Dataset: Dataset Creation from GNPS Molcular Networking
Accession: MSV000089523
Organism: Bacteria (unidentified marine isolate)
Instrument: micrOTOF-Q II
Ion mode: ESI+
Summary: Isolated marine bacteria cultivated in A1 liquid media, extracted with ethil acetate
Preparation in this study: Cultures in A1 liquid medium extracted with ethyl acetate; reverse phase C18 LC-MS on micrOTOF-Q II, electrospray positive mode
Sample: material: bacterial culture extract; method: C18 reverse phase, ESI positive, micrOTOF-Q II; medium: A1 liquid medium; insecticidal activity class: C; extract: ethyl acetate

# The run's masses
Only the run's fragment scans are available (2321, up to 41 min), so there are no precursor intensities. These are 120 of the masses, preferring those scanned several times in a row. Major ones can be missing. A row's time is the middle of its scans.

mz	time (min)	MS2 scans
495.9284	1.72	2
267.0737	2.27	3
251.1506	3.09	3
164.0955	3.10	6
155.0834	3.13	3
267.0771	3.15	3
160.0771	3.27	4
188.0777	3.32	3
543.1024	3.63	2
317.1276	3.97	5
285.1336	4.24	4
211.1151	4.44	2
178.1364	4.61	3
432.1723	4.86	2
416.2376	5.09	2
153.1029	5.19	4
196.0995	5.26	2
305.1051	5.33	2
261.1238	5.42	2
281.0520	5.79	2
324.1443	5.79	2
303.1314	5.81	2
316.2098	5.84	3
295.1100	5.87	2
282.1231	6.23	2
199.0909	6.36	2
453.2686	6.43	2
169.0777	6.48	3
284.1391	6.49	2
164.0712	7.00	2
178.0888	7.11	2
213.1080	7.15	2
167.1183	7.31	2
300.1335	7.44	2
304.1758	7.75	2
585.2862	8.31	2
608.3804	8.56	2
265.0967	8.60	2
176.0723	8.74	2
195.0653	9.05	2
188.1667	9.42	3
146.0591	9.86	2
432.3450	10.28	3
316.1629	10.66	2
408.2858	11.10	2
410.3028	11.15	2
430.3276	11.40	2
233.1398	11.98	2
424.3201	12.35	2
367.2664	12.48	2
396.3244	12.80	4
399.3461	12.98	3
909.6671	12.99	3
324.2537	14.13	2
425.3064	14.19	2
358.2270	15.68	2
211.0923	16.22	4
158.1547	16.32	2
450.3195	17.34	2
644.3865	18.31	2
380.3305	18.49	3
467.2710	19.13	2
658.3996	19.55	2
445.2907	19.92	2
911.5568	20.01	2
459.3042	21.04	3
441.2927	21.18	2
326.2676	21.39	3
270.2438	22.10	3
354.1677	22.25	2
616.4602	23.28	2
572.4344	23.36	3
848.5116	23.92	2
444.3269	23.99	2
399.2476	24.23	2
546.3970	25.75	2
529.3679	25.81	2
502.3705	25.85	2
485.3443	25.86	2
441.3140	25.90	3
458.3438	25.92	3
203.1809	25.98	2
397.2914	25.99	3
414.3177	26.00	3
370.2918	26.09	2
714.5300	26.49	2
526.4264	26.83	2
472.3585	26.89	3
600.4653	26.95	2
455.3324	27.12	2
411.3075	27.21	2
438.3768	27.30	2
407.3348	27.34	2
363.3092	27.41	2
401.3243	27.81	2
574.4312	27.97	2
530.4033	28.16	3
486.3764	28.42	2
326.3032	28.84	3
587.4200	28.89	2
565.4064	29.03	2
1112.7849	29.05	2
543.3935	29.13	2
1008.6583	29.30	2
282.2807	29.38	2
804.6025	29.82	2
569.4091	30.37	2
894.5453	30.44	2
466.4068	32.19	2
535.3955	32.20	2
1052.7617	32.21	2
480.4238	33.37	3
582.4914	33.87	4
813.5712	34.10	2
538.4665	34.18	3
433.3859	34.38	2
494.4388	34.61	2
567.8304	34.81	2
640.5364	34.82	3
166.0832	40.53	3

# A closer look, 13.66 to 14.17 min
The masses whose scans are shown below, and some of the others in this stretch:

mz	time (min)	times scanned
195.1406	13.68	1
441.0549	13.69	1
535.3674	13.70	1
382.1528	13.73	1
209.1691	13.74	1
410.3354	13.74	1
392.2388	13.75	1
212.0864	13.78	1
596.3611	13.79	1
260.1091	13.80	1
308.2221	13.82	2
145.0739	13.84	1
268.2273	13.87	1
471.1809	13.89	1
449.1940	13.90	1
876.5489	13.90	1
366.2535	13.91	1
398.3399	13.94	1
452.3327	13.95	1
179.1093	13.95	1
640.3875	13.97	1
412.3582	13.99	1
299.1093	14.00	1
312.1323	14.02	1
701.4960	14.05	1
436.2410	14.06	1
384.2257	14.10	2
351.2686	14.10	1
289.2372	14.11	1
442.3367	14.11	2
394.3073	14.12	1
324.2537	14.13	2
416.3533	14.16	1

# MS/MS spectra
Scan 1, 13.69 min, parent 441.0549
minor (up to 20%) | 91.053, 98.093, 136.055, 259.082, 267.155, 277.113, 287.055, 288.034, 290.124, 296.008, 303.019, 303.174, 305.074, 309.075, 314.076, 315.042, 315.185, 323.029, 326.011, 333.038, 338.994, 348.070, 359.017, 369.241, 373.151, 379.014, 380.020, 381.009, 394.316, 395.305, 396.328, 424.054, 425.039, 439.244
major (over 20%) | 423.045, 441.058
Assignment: Best structure, with high confidence: Delafloxacin, Nc1nc(-n2cc(C(=O)O)c(=O)c3cc(F)c(N4CC(O)C4)c(Cl)c32)c(F)cc1F (C18H12ClF3N4O4, [M+H]+). Estimated probability 1.00. Likely class: Quinolines and derivatives.
Annotated peaks: 441.058 C18H13ClF3N4O4+ precursor; 423.045 C18H11ClF3N4O3+ (loss of H2O); 380.020 C16H9ClF2N3O4+ (loss of C2H4FN); 348.070 C17H13ClF2N3O+ (loss of CFNO3); 338.994 C14H6ClF2N2O4+; 91.053 C7H7+
Structure candidates for C18H12ClF3N4O4 [M+H]+, most likely first: Delafloxacin, Nc1nc(-n2cc(C(=O)O)c(=O)c3cc(F)c(N4CC(O)C4)c(Cl)c32)c(F)cc1F (1.00); none of these (0.00)

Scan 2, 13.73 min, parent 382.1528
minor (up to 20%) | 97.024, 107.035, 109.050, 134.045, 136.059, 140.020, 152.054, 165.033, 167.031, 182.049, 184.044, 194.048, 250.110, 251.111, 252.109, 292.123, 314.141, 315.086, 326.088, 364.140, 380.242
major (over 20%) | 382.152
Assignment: Likely CSc1nc(NCC=C(C)C)c2ncn(C3OC(CO)C(O)C3O)c2n1 (C16H23N5O4S, [M+H]+). Estimated probability 0.71. Likely class: Purine nucleosides.
Annotated peaks: 382.152 C16H24N5O4S+ precursor; 364.140 C16H22N5O3S+ (loss of H2O); 326.088 C12H16N5O4S+ (loss of C4H8); 292.123 C13H18N5OS+ (loss of C3H6O3); 250.110 C11H16N5S+; 184.044 C5H6N5O3+
Structure candidates for C16H23N5O4S [M+H]+, most likely first: CSc1nc(NCC=C(C)C)c2ncn(C3OC(CO)C(O)C3O)c2n1 (0.71); none of these (0.29)

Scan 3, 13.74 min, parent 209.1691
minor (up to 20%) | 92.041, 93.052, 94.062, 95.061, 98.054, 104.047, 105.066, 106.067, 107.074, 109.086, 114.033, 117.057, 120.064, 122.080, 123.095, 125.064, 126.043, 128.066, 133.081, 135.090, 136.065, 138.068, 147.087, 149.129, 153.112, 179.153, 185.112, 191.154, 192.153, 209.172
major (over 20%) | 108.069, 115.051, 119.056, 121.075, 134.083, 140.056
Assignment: Unassigned.

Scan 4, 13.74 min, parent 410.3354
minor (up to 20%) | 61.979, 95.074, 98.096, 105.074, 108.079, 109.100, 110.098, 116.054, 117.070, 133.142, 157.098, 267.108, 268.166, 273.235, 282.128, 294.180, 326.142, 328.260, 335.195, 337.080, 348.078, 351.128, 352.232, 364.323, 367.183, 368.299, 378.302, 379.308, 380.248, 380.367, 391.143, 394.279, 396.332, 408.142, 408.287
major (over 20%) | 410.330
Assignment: Low-mass fragments fit 133.142 C5H17N4+, 110.098 C7H12N+, 98.096 C6H12N+.

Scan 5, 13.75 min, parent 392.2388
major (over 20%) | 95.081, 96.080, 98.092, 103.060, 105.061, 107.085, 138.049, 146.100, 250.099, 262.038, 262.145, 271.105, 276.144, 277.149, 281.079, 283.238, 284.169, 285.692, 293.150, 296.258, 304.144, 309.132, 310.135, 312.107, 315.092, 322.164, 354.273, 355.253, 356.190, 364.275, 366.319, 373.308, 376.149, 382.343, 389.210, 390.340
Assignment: Best ion formula, uncertain: C20H35NNaO5+. Another ion of the same compound would help confirm this.

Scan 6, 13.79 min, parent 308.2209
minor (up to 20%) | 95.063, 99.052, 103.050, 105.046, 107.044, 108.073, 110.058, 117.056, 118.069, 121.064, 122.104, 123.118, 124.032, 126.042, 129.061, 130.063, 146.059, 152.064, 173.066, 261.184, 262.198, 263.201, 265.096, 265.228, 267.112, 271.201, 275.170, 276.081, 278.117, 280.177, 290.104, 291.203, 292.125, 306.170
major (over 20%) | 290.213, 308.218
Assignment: Losses from the precursor: CH3NO to 263.201. Low-mass fragments fit 123.118 C9H15+.

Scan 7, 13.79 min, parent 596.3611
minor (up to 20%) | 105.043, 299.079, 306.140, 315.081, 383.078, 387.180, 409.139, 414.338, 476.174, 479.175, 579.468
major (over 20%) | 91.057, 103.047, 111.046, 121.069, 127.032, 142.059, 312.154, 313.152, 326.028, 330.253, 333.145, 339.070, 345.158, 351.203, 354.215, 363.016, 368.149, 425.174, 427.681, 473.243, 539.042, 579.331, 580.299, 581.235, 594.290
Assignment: Losses from the precursor: NH3 to 579.331. Low-mass fragments fit 142.059 C5H8N3O2+.

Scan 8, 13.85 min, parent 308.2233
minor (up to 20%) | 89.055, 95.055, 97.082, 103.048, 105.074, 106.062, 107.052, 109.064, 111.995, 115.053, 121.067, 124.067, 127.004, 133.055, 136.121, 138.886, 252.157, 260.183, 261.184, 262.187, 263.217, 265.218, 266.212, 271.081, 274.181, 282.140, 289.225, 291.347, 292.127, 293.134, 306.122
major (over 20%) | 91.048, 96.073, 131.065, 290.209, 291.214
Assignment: Best ion formula, uncertain: C18H30NO3+.

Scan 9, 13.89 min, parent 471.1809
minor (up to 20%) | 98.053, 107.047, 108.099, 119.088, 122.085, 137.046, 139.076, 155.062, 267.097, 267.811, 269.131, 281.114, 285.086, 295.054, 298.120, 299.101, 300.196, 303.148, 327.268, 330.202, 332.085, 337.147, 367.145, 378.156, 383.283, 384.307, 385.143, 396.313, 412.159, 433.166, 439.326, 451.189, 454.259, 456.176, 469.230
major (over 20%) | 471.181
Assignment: Unassigned.

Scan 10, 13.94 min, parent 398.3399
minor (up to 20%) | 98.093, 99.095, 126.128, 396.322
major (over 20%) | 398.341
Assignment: Ion formula C27H44NO+; adduct and structure open. This scan alone may not settle the call.

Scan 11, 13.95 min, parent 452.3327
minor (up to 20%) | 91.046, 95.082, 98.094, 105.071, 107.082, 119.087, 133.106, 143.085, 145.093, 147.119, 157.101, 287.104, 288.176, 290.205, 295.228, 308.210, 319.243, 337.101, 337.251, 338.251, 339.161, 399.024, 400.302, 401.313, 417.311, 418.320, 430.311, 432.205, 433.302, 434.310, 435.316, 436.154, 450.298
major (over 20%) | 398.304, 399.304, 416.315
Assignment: C26H46NO5+; most likely C26H45NO5 as [M+H]+. No structure assigned. Estimated probability 0.96. Likely class: Steroids and steroid derivatives.
Annotated peaks: 416.315 C26H42NO3+ (loss of 2 H2O); 400.302 C22H42NO5+ (loss of C4H4); 398.304 C26H40NO2+ (loss of 3 H2O); 337.251 C24H33O+

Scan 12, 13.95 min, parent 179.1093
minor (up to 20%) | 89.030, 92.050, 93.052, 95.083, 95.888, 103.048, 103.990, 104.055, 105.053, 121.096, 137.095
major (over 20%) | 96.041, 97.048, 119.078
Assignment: No annotation.

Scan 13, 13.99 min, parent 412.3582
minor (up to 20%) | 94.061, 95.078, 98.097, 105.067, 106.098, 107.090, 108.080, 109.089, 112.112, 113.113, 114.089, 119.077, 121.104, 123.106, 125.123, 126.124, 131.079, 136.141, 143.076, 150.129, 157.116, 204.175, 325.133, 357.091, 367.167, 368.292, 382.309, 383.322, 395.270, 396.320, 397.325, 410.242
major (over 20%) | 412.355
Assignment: Formula candidates: C28H46NO+ 0.77. Top candidate: [M+H]+ of C28H45NO. Assuming C28H46NO+: fragments: 396.320 C27H42NO+, 382.309 C26H40NO+, 368.292 C25H38NO+, 204.175 C14H22N+, 114.089 C6H12NO+, 112.112 C7H14N+, 108.080 C7H10N+, 98.097 C6H12N+.

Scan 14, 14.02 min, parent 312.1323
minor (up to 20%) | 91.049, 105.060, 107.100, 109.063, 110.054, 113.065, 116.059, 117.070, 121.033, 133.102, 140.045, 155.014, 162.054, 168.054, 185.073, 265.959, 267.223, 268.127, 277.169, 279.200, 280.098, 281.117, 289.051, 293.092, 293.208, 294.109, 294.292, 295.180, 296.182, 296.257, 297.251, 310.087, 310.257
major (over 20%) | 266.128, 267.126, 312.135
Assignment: C17H18N3O3+; most likely C17H17N3O3 as [M+H]+. No structure assigned. This scan alone may not settle the call. Estimated probability 0.74.
Annotated peaks: 312.135 C17H18N3O3+ precursor; 266.128 C16H16N3O+ (loss of CH2O2); 168.054 C10H6N3+; 162.054 C9H8NO2+; 140.045 C5H6N3O2+; 133.102 C10H13+; 117.070 C9H9+; 91.049 C2H7N2O2+
Structure candidates for C17H17N3O3 [M+H]+, most likely first: Imazaquin, CC(C)C1(C)NC(c2nc3ccccc3cc2C(=O)O)=NC1=O (0.15); none of these (0.85)

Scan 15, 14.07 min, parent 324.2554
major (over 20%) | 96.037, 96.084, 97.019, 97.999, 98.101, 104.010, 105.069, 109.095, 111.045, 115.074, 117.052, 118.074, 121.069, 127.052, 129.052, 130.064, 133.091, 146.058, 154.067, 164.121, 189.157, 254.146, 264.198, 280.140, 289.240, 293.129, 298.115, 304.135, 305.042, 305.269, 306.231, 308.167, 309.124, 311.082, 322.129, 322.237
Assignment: Best ion formula, uncertain: C19H34NO3+. This scan alone may not settle the call. Much of the strong signal is not assigned to this ion.

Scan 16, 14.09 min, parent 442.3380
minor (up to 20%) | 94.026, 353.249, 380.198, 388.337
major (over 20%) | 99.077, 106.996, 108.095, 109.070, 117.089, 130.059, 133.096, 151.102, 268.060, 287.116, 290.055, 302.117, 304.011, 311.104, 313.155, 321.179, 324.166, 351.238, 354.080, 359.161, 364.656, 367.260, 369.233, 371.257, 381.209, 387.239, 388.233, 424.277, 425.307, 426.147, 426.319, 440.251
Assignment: Losses from the precursor: NH3 to 425.307.

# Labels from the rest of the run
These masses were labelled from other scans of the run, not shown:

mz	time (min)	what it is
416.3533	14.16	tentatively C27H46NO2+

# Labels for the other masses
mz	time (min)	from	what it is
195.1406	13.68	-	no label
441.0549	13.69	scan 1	Delafloxacin, C18H12ClF3N4O4 [M+H]+
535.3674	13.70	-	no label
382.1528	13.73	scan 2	likely CSc1nc(NCC=C(C)C)c2ncn(C3OC(CO)C(O)C3O)c2n1, C16H23N5O4S [M+H]+
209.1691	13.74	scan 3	no label
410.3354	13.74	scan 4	no label
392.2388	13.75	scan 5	tentatively C20H35NNaO5+
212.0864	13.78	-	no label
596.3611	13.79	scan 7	no label
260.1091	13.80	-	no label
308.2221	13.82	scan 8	tentatively C18H30NO3+
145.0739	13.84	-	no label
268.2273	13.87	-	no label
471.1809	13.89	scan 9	no label
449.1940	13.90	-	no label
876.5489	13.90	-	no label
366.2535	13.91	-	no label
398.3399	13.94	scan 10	probably C27H44NO+
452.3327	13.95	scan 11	probably C26H45NO5 [M+H]+
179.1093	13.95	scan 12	no label
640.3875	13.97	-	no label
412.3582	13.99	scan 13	no label
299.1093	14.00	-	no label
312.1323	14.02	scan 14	probably C17H17N3O3 [M+H]+
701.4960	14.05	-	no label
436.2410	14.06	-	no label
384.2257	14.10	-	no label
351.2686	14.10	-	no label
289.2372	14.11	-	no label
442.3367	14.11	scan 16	no label
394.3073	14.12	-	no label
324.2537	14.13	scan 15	tentatively C19H34NO3+ (the spectrum may be mixed)